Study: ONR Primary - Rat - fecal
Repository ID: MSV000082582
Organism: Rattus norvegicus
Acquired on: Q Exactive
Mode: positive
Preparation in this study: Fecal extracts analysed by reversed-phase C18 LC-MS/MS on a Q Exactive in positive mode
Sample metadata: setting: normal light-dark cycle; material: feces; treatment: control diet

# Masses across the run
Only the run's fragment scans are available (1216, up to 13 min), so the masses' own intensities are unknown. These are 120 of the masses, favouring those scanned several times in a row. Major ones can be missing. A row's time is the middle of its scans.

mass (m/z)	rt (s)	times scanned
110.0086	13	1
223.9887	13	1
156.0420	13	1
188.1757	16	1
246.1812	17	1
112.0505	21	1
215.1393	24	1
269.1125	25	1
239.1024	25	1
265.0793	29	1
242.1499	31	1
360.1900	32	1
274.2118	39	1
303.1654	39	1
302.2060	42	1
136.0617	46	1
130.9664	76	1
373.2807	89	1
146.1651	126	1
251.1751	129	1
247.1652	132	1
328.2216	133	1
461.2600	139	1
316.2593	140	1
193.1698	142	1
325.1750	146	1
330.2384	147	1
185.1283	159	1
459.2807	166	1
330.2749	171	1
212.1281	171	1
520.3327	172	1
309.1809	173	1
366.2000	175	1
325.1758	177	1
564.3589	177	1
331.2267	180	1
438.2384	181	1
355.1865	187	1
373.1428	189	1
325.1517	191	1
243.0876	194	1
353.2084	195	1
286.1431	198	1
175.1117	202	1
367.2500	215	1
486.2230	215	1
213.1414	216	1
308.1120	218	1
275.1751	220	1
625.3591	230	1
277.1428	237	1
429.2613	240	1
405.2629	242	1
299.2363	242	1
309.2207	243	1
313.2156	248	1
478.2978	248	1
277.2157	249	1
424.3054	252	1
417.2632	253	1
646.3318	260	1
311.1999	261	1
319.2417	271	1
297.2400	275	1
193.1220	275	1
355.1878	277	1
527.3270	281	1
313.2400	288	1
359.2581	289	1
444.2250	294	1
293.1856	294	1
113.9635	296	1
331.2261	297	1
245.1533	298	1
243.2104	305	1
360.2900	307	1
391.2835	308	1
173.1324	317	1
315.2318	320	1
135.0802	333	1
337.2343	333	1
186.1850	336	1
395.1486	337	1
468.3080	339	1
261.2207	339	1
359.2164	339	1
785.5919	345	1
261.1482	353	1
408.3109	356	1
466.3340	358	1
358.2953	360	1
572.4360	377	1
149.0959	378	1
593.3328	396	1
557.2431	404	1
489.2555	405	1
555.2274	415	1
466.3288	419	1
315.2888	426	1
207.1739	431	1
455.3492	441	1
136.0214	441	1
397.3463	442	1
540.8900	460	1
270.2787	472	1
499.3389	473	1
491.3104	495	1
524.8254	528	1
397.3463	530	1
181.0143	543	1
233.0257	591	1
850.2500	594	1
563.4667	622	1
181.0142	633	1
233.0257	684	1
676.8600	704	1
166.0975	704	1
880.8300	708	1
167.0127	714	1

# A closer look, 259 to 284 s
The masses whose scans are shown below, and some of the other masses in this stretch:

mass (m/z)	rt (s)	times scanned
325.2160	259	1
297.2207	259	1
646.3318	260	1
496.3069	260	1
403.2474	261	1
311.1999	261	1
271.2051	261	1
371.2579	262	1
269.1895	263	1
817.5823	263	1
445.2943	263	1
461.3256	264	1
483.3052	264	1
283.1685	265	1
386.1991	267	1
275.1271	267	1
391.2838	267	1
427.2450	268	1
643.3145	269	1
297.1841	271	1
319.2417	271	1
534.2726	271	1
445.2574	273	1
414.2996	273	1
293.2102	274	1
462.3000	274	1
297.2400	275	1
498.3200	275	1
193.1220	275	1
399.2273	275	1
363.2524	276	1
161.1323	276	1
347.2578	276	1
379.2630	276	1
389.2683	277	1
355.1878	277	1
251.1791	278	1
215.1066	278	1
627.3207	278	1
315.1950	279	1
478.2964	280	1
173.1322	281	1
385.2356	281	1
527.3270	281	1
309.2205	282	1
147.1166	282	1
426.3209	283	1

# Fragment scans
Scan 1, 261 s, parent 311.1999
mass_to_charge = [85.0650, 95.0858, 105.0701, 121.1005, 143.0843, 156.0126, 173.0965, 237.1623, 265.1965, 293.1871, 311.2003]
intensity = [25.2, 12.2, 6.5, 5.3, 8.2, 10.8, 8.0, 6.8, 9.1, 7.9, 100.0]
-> Composition C21H27O2+; not identified further. (p = 0.98).
Peaks: m/z 85.0650 C5H9O+ | m/z 95.0858 C7H11+ | m/z 105.0701 C8H9+ | m/z 121.1005 C9H13+ | m/z 173.0965 C12H13O+ | m/z 311.2003 precursor
Candidates, with the chance of each: CC(=O)C1CCC2C3=C(CCC12C)C1(C)C=CC(=O)C=C1CC3 as [M+H]+: 17% | CC(=O)C1CCC2C3=C(CCC12C)C1(C)CCC(=O)C=C1C=C3 as [M+H]+: 7% | CC(=O)C1CCC2C3CC4OCC5(CCC(=O)C=C45)C3CCC12C as [M+H-H2O]+: 3% | other: 73%

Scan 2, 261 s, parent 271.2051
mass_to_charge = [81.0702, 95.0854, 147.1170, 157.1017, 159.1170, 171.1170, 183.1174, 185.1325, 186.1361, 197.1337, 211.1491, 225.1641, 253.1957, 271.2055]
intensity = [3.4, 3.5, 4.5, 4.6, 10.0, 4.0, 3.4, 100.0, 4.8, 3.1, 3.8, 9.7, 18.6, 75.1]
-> Composition C19H27O+; not identified further. (p = 1.00).
Peaks: m/z 147.1170 C11H15+ | m/z 157.1017 C12H13+ | m/z 159.1170 C12H15+ | m/z 185.1325 C14H17+ | m/z 225.1641 C17H21+ | m/z 253.1957 C19H25+ | m/z 271.2055 precursor

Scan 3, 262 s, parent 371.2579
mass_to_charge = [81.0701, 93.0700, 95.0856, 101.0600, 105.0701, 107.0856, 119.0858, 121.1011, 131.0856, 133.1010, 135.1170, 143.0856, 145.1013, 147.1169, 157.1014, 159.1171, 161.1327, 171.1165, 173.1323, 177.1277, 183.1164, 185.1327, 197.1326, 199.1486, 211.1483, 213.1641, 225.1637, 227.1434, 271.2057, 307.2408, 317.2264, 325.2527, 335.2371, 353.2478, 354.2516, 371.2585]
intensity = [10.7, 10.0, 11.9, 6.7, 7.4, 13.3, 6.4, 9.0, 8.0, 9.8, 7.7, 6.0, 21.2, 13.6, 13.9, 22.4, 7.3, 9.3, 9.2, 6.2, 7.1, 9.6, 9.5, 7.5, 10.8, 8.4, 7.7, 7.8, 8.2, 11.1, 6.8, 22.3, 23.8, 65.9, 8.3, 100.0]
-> Composition C24H35O3+; not identified further. (p = 1.00). Class: Steroids and steroid derivatives.
Peaks: m/z 81.0701 C6H9+ | m/z 93.0700 C7H9+ | m/z 95.0856 C7H11+ | m/z 101.0600 C5H9O2+ | m/z 105.0701 C8H9+ | m/z 107.0856 C8H11+ | m/z 119.0858 C9H11+ | m/z 121.1011 C9H13+ | m/z 131.0856 C10H11+ | m/z 133.1010 C10H13+ | m/z 135.1170 C10H15+ | m/z 143.0856 C11H11+ | m/z 145.1013 C11H13+ | m/z 147.1169 C11H15+ | m/z 157.1014 C12H13+ | m/z 159.1171 C12H15+ | m/z 161.1327 C12H17+ | m/z 171.1165 C13H15+ | m/z 173.1323 C13H17+ | m/z 177.1277 C12H17O+ | m/z 183.1164 C14H15+ | m/z 185.1327 C14H17+ | m/z 197.1326 C15H17+ | m/z 199.1486 C15H19+ | m/z 211.1483 C16H19+ | m/z 213.1641 C16H21+ | m/z 225.1637 C17H21+ | m/z 227.1434 C16H19O+ | m/z 271.2057 C19H27O+ | m/z 307.2408 C23H31+ | m/z 317.2264 C24H29+ | m/z 325.2527 C23H33O+ | m/z 335.2371 C24H31O+ | m/z 353.2478 C24H33O2+ | m/z 371.2585 precursor

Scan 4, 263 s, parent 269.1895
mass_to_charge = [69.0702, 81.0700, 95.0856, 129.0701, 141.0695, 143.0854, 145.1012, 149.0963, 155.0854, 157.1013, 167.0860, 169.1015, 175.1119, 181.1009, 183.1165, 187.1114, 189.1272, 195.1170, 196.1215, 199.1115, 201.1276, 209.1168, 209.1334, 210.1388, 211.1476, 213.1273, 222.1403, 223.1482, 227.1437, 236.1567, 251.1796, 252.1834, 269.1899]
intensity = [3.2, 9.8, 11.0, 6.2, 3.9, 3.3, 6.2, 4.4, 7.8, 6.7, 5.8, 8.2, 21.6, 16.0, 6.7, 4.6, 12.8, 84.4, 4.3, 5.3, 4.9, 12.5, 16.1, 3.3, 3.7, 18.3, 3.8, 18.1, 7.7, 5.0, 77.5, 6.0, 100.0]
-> Composition C19H25O+; not identified further. (p = 1.00).
Peaks: m/z 81.0700 C6H9+ | m/z 95.0856 C7H11+ | m/z 129.0701 C10H9+ | m/z 141.0695 C11H9+ | m/z 145.1012 C11H13+ | m/z 149.0963 C10H13O+ | m/z 155.0854 C12H11+ | m/z 157.1013 C12H13+ | m/z 167.0860 C13H11+ | m/z 169.1015 C13H13+ | m/z 175.1119 C12H15O+ | m/z 181.1009 C14H13+ | m/z 183.1165 C14H15+ | m/z 187.1114 C13H15O+ | m/z 189.1272 C13H17O+ | m/z 195.1170 C15H15+ | m/z 199.1115 C14H15O+ | m/z 201.1276 C14H17O+ | m/z 209.1334 C16H17+ | m/z 211.1476 C16H19+ | m/z 213.1273 C15H17O+ | m/z 223.1482 C17H19+ | m/z 227.1437 C16H19O+ | m/z 251.1796 C19H23+ | m/z 269.1899 precursor

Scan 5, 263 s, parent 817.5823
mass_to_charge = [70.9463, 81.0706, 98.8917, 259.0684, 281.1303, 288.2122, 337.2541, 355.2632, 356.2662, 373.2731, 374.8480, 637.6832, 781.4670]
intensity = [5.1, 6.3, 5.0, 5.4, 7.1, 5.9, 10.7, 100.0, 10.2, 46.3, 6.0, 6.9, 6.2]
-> Composition C48H81O10+; not identified further. (p = 1.00). Class: Steroids and steroid derivatives.
Peaks: m/z 81.0706 C6H9+ | m/z 337.2541 C24H33O+ | m/z 355.2632 C24H35O2+ | m/z 373.2731 C24H37O3+

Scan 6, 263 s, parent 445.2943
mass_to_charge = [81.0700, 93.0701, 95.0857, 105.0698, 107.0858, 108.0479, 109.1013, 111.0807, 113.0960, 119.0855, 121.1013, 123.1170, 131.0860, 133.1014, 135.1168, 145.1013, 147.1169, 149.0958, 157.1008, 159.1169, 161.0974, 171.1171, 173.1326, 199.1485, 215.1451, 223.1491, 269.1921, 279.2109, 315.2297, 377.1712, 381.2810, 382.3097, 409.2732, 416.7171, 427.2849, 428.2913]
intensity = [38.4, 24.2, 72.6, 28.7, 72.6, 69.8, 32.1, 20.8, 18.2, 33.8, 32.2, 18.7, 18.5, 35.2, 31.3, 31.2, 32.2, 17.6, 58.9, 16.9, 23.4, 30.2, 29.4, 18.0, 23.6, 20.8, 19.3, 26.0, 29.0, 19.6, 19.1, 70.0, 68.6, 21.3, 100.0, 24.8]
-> Composition C27H41O5+; not identified further. (p = 0.99).
Peaks: m/z 81.0700 C6H9+ | m/z 93.0701 C7H9+ | m/z 95.0857 C7H11+ | m/z 105.0698 C8H9+ | m/z 107.0858 C8H11+ | m/z 109.1013 C8H13+ | m/z 111.0807 C7H11O+ | m/z 113.0960 C7H13O+ | m/z 119.0855 C9H11+ | m/z 121.1013 C9H13+ | m/z 123.1170 C9H15+ | m/z 131.0860 C10H11+ | m/z 133.1014 C10H13+ | m/z 135.1168 C10H15+ | m/z 145.1013 C11H13+ | m/z 147.1169 C11H15+ | m/z 149.0958 C10H13O+ | m/z 157.1008 C12H13+ | m/z 159.1169 C12H15+ | m/z 171.1171 C13H15+ | m/z 173.1326 C13H17+ | m/z 199.1485 C15H19+ | m/z 223.1491 C17H19+ | m/z 279.2109 C21H27+ | m/z 409.2732 C27H37O3+ | m/z 427.2849 C27H39O4+ | m/z 428.2913 C27H40O4+•

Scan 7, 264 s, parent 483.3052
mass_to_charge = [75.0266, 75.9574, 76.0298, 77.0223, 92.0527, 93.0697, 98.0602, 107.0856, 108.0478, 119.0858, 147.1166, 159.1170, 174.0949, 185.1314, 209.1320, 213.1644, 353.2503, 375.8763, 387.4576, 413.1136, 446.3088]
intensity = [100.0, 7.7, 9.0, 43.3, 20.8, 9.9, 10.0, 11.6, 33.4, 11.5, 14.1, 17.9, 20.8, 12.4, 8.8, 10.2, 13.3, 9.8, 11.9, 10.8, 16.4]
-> Small ions: 159.1170 C12H15+, 147.1166 C11H15+, 119.0858 C9H11+, 107.0856 C8H11+, 98.0602 C5H8NO+, 93.0697 C7H9+. No formula scored well. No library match.

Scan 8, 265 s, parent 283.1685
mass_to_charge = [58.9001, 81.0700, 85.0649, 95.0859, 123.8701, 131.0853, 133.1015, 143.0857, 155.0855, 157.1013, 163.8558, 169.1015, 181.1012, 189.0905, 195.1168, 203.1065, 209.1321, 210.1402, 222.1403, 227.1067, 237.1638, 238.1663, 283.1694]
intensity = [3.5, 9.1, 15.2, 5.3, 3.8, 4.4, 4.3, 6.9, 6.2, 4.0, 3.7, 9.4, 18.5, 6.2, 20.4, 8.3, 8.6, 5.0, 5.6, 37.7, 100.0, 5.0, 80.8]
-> Composition C19H23O2+; not identified further. (p = 0.90).
Peaks: m/z 81.0700 C6H9+ | m/z 85.0649 C5H9O+ | m/z 95.0859 C7H11+ | m/z 131.0853 C10H11+ | m/z 133.1015 C10H13+ | m/z 143.0857 C11H11+ | m/z 155.0855 C12H11+ | m/z 169.1015 C13H13+ | m/z 181.1012 C14H13+ | m/z 189.0905 C12H13O2+ | m/z 195.1168 C15H15+ | m/z 203.1065 C13H15O2+ | m/z 209.1321 C16H17+ | m/z 227.1067 C15H15O2+ | m/z 237.1638 C18H21+ | m/z 283.1694 precursor

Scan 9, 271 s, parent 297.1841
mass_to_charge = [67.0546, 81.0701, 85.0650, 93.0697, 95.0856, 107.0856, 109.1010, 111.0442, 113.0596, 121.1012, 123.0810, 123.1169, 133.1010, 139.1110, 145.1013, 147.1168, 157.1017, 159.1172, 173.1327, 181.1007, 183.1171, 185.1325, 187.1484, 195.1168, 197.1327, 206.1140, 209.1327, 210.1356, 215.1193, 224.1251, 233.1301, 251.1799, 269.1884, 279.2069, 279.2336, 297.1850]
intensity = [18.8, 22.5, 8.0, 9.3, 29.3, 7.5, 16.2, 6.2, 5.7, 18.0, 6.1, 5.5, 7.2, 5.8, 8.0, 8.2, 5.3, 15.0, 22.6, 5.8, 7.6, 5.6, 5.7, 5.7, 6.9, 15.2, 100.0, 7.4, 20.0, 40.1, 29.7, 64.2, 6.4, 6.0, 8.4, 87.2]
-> Ion formula probably C20H25O2+. (p = 0.53).
Peaks: m/z 67.0546 C5H7+ | m/z 81.0701 C6H9+ | m/z 85.0650 C5H9O+ | m/z 93.0697 C7H9+ | m/z 95.0856 C7H11+ | m/z 107.0856 C8H11+ | m/z 109.1010 C8H13+ | m/z 111.0442 C6H7O2+ | m/z 113.0596 C6H9O2+ | m/z 121.1012 C9H13+ | m/z 123.0810 C8H11O+ | m/z 123.1169 C9H15+ | m/z 133.1010 C10H13+ | m/z 139.1110 C9H15O+ | m/z 145.1013 C11H13+ | m/z 147.1168 C11H15+ | m/z 157.1017 C12H13+ | m/z 159.1172 C12H15+ | m/z 173.1327 C13H17+ | m/z 181.1007 C14H13+ | m/z 183.1171 C14H15+ | m/z 185.1325 C14H17+ | m/z 187.1484 C14H19+ | m/z 195.1168 C15H15+ | m/z 197.1327 C15H17+ | m/z 209.1327 C16H17+ | m/z 251.1799 C19H23+ | m/z 297.1850 precursor

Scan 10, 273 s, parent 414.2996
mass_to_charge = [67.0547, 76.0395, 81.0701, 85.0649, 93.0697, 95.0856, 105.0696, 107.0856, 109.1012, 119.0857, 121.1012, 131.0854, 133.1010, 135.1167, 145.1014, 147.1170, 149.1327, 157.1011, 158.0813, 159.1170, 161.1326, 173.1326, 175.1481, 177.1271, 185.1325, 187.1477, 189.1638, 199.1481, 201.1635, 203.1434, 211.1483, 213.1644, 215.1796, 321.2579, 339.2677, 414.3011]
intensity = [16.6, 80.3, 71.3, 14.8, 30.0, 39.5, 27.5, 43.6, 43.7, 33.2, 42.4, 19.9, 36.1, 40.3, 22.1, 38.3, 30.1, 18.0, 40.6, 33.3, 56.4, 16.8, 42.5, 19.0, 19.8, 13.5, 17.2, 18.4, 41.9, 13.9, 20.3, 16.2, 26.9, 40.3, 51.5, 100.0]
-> Neutral formula C26H43NO5 ([M+H-2H2O]+); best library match Glycoursodeoxycholic acid, SMILES C1(O)CCC2(C)C(C1)CC(O)C1C2CCC2(C)C(C(C)CCC(=O)NCC(=O)O)CCC12. The isomer glycodeoxycholic acid (CC(CCC(=O)NCC(=O)O)C1CCC2C3CCC4CC(O)CCC4(C)C3CC(O)C12C) fits about as well.
Peaks: m/z 67.0547 C5H7+ | m/z 76.0395 C2H6NO2+ | m/z 81.0701 C6H9+ | m/z 85.0649 C5H9O+ | m/z 93.0697 C7H9+ | m/z 95.0856 C7H11+ | m/z 105.0696 C8H9+ | m/z 107.0856 C8H11+ | m/z 109.1012 C8H13+ | m/z 119.0857 C9H11+ | m/z 121.1012 C9H13+ | m/z 131.0854 C10H11+ | m/z 133.1010 C10H13+ | m/z 135.1167 C10H15+ | m/z 145.1014 C11H13+ | m/z 147.1170 C11H15+ | m/z 149.1327 C11H17+ | m/z 158.0813 C7H12NO3+ | m/z 159.1170 C12H15+ | m/z 161.1326 C12H17+ | m/z 173.1326 C13H17+ | m/z 175.1481 C13H19+ | m/z 177.1271 C12H17O+ | m/z 185.1325 C14H17+ | m/z 187.1477 C14H19+ | m/z 189.1638 C14H21+ | m/z 199.1481 C15H19+ | m/z 201.1635 C15H21+ | m/z 211.1483 C16H19+ | m/z 213.1644 C16H21+ | m/z 215.1796 C16H23+ | m/z 321.2579 C24H33+ | m/z 339.2677 C24H35O+ | m/z 414.3011 precursor

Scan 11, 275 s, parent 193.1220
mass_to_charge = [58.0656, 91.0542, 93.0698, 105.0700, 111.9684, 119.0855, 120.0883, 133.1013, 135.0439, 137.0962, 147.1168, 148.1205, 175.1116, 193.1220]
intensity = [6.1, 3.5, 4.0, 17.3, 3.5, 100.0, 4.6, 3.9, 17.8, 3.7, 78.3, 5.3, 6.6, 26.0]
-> Level 3: related to the [M+H-H2O]+ ion of Methyl jasmonate, CCC=CCC1C(=O)CCC1CC(=O)OC, with -CH2 (-14.0157 Da). (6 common, 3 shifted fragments) Ion formula C12H17O2+. The scaffold is a hypothesis.
Peaks: m/z 91.0542 C7H7+ | m/z 93.0698 C7H9+ | m/z 105.0700 C8H9+ | m/z 119.0855 C9H11+ | m/z 133.1013 C10H13+ | m/z 147.1168 C11H15+ | m/z 175.1116 C12H15O+ | m/z 193.1220 precursor

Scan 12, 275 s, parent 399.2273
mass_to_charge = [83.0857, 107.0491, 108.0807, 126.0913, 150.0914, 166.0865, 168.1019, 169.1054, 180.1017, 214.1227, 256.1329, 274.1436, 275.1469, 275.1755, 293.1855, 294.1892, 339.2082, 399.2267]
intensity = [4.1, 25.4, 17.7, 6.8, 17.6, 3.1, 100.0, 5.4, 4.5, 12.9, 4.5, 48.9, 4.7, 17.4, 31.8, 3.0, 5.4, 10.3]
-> C23H31N2O4+; most likely C23H30N2O4 as [M+H]+. No structure assigned. (p = 0.84).
Peaks: m/z 83.0857 C6H11+ | m/z 107.0491 C7H7O+ | m/z 108.0807 C7H10N+ | m/z 126.0913 C7H12NO+ | m/z 150.0914 C9H12NO+ | m/z 168.1019 C9H14NO2+ | m/z 180.1017 C10H14NO2+ | m/z 214.1227 C14H16NO+ | m/z 256.1329 C16H18NO2+ | m/z 274.1436 C16H20NO3+ | m/z 275.1755 C16H23N2O2+ | m/z 293.1855 C16H25N2O3+ | m/z 339.2082 C21H27N2O2+ | m/z 399.2267 precursor

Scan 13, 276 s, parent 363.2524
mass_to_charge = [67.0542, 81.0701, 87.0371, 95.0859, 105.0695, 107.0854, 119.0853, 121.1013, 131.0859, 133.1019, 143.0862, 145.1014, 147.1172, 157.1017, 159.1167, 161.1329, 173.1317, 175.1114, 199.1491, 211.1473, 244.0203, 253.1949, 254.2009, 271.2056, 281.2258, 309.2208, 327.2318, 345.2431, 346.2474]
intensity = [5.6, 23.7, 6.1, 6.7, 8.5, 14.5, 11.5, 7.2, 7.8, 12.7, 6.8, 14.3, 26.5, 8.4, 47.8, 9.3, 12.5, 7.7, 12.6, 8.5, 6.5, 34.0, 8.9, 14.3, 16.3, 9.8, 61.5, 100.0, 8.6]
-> C22H35O4+; most likely C22H34O4 as [M+H]+. No structure assigned. (p = 0.82). Class: Steroids and steroid derivatives.
Peaks: m/z 67.0542 C5H7+ | m/z 81.0701 C6H9+ | m/z 95.0859 C7H11+ | m/z 105.0695 C8H9+ | m/z 107.0854 C8H11+ | m/z 119.0853 C9H11+ | m/z 121.1013 C9H13+ | m/z 131.0859 C10H11+ | m/z 133.1019 C10H13+ | m/z 143.0862 C11H11+ | m/z 145.1014 C11H13+ | m/z 147.1172 C11H15+ | m/z 157.1017 C12H13+ | m/z 159.1167 C12H15+ | m/z 161.1329 C12H17+ | m/z 173.1317 C13H17+ | m/z 175.1114 C12H15O+ | m/z 199.1491 C15H19+ | m/z 253.1949 C19H25+ | m/z 271.2056 C19H27O+ | m/z 281.2258 C21H29+ | m/z 309.2208 C22H29O+ | m/z 327.2318 C22H31O2+ | m/z 345.2431 C22H33O3+
Candidates, with the chance of each: Dinorhyocholic acid, CC(C(=O)O)C1CCC2C3C(O)C(O)C4CC(O)CCC4(C)C3CCC12C as [M+H-H2O]+: 12% | CC1C(=O)OC2CC3C4CCC5CC(O)C(O)CC5(C)C4CCC3(C)C21 as [M+H]+: 9% | CC(C(=O)O)C1CCC2C3CCC4CC(O)CCC4(C)C3C(=O)CC12C as [M+H]+: 8% | Dinoravicholic acid, CC(C(=O)O)C1C(O)CC2C3C(O)CC4CC(O)CCC4(C)C3CCC21C as [M+H-H2O]+: 7% | other: 64%

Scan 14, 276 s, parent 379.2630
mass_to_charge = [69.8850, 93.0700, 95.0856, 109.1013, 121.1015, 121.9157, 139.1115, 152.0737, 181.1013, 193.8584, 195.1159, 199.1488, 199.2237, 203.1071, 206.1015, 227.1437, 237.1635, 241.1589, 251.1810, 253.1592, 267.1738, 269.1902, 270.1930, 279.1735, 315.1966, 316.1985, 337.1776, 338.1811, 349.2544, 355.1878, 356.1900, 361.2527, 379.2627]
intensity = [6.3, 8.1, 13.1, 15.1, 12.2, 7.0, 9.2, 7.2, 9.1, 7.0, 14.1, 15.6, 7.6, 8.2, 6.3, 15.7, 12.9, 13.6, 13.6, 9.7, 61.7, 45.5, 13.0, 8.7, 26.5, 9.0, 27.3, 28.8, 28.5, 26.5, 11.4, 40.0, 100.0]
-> The ion is best explained as C26H35O2+.
Peaks: m/z 93.0700 C7H9+ | m/z 95.0856 C7H11+ | m/z 109.1013 C8H13+ | m/z 121.1015 C9H13+ | m/z 139.1115 C9H15O+ | m/z 181.1013 C14H13+ | m/z 199.1488 C15H19+ | m/z 203.1071 C13H15O2+ | m/z 227.1437 C16H19O+ | m/z 237.1635 C18H21+ | m/z 241.1589 C17H21O+ | m/z 253.1592 C18H21O+ | m/z 267.1738 C19H23O+ | m/z 269.1902 C19H25O+ | m/z 279.1735 C20H23O+ | m/z 349.2544 C25H33O+ | m/z 361.2527 C26H33O+ | m/z 379.2627 precursor

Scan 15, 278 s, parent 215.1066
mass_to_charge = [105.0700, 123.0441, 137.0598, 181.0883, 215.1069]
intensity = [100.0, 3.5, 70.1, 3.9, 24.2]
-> Composition C14H15O2+; not identified further. (p = 1.00). Class: Stilbenes.
Peaks: m/z 105.0700 C8H9+ | m/z 137.0598 C8H9O2+ | m/z 215.1069 precursor

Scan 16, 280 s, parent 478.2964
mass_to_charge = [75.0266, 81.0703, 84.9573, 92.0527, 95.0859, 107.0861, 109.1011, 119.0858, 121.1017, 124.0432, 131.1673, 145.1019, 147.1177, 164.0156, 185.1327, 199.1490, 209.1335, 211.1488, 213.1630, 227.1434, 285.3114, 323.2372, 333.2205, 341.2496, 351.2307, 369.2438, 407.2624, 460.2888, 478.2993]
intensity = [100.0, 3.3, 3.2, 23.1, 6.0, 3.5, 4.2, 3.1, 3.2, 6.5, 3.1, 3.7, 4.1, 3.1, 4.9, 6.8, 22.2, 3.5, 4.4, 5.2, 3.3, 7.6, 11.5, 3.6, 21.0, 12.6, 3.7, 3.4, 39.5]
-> C27H44NO4S+; most likely C27H43NO4S as [M+H]+. No structure assigned. (p = 0.93). Class: Steroids and steroid derivatives.
Peaks: m/z 75.0266 C3H7S+ | m/z 92.0527 C3H10NS+ | m/z 95.0859 C7H11+ | m/z 109.1011 C8H13+ | m/z 124.0432 C3H10NO2S+ | m/z 147.1177 C11H15+ | m/z 185.1327 C14H17+ | m/z 199.1490 C15H19+ | m/z 209.1335 C16H17+ | m/z 213.1630 C16H21+ | m/z 227.1434 C16H19O+ | m/z 323.2372 C23H31O+ | m/z 333.2205 C24H29O+ | m/z 351.2307 C24H31O2+ | m/z 369.2438 C24H33O3+ | m/z 478.2993 precursor
Candidates for C27H43NO4S [M+H]+, with the chance of each: CSCCNC(=O)CCC(C)C1CCC2C3C(=O)CC4CC(O)CCC4(C)C3CC(=O)C12C (in silico): 19% | other: 81%

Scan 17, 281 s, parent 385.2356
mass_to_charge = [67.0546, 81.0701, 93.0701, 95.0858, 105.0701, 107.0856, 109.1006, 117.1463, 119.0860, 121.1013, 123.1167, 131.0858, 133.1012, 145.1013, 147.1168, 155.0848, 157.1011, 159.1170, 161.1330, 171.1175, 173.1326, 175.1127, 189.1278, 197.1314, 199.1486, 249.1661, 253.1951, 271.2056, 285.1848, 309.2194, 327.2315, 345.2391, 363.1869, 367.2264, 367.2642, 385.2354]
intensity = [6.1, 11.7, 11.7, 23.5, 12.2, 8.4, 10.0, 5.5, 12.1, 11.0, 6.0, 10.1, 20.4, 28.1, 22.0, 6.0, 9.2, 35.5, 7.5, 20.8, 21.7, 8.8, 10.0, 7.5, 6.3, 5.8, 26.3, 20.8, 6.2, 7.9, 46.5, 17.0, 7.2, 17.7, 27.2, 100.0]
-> Ion formula probably C24H33O4+. (p = 0.66).
Peaks: m/z 67.0546 C5H7+ | m/z 81.0701 C6H9+ | m/z 93.0701 C7H9+ | m/z 95.0858 C7H11+ | m/z 105.0701 C8H9+ | m/z 107.0856 C8H11+ | m/z 109.1006 C8H13+ | m/z 119.0860 C9H11+ | m/z 121.1013 C9H13+ | m/z 123.1167 C9H15+ | m/z 131.0858 C10H11+ | m/z 133.1012 C10H13+ | m/z 145.1013 C11H13+ | m/z 147.1168 C11H15+ | m/z 155.0848 C12H11+ | m/z 157.1011 C12H13+ | m/z 159.1170 C12H15+ | m/z 161.1330 C12H17+ | m/z 171.1175 C13H15+ | m/z 173.1326 C13H17+ | m/z 175.1127 C12H15O+ | m/z 189.1278 C13H17O+ | m/z 199.1486 C15H19+ | m/z 253.1951 C19H25+ | m/z 271.2056 C19H27O+ | m/z 285.1848 C19H25O2+ | m/z 327.2315 C22H31O2+ | m/z 367.2264 C24H31O3+ | m/z 385.2354 precursor
Candidates for C24H32O4 [M+H]+, with the chance of each: Resibufogenin, CC12CCC(O)CC1CCC1C2CCC2(C)C(c3ccc(=O)oc3)CC3OC312: 10% | other: 90%

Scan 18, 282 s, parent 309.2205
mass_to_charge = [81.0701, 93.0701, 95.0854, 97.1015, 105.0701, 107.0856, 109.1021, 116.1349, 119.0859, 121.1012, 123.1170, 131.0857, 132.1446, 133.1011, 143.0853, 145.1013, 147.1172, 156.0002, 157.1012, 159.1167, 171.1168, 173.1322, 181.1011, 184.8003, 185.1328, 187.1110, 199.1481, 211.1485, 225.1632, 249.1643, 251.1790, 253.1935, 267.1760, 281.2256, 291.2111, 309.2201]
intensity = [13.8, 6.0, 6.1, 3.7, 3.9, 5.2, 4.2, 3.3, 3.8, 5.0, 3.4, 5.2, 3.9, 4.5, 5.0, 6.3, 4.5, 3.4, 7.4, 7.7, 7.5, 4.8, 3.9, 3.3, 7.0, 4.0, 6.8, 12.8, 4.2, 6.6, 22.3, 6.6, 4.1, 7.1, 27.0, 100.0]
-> Composition C22H29O+; not identified further. (p = 0.99).
Peaks: m/z 81.0701 C6H9+ | m/z 93.0701 C7H9+ | m/z 95.0854 C7H11+ | m/z 97.1015 C7H13+ | m/z 105.0701 C8H9+ | m/z 107.0856 C8H11+ | m/z 109.1021 C8H13+ | m/z 119.0859 C9H11+ | m/z 121.1012 C9H13+ | m/z 123.1170 C9H15+ | m/z 131.0857 C10H11+ | m/z 133.1011 C10H13+ | m/z 143.0853 C11H11+ | m/z 145.1013 C11H13+ | m/z 147.1172 C11H15+ | m/z 157.1012 C12H13+ | m/z 159.1167 C12H15+ | m/z 171.1168 C13H15+ | m/z 173.1322 C13H17+ | m/z 181.1011 C14H13+ | m/z 185.1328 C14H17+ | m/z 187.1110 C13H15O+ | m/z 199.1481 C15H19+ | m/z 211.1485 C16H19+ | m/z 225.1632 C17H21+ | m/z 249.1643 C19H21+ | m/z 251.1790 C19H23+ | m/z 281.2256 C21H29+ | m/z 291.2111 C22H27+ | m/z 309.2201 precursor

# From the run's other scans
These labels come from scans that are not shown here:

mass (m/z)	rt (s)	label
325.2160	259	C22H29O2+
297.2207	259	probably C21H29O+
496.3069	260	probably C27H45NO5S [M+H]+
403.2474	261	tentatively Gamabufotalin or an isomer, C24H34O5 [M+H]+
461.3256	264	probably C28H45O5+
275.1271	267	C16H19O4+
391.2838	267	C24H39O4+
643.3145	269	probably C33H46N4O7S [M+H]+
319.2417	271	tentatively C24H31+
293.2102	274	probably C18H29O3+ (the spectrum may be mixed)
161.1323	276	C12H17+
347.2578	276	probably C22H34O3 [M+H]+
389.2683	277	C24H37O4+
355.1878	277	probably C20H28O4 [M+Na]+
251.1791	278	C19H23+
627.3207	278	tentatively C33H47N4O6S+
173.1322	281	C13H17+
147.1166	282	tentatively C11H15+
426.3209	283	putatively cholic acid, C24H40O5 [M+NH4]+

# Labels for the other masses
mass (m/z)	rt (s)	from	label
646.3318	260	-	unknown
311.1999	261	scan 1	C21H27O2+
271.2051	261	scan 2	C19H27O+
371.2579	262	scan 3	C24H35O3+
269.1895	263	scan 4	C19H25O+
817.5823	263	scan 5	C48H81O10+
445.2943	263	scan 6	C27H41O5+
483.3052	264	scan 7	unknown
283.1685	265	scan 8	C19H23O2+
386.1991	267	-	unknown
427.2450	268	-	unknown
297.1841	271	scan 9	tentatively C20H25O2+
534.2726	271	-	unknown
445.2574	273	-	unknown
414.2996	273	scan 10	putatively Glycoursodeoxycholic acid or an isomer, C26H43NO5 [M+H-2H2O]+
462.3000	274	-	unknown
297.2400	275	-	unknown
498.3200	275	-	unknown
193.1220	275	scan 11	C12H17O2+
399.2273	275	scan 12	probably C23H30N2O4 [M+H]+
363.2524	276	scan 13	probably C22H34O4 [M+H]+
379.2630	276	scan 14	C26H35O2+
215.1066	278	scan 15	C14H15O2+
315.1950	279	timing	probably [M+H-H2O]+ of the molecule that gives 355.1878 (C20H28O4)
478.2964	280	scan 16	probably C27H43NO4S [M+H]+
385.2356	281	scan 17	tentatively C24H33O4+
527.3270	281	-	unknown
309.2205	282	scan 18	C22H29O+

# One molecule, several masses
- At 277 s, 2 masses probably come from one molecule, C20H28O4: 355.1878 [M+Na]+ and 315.1950 [M+H-H2O]+.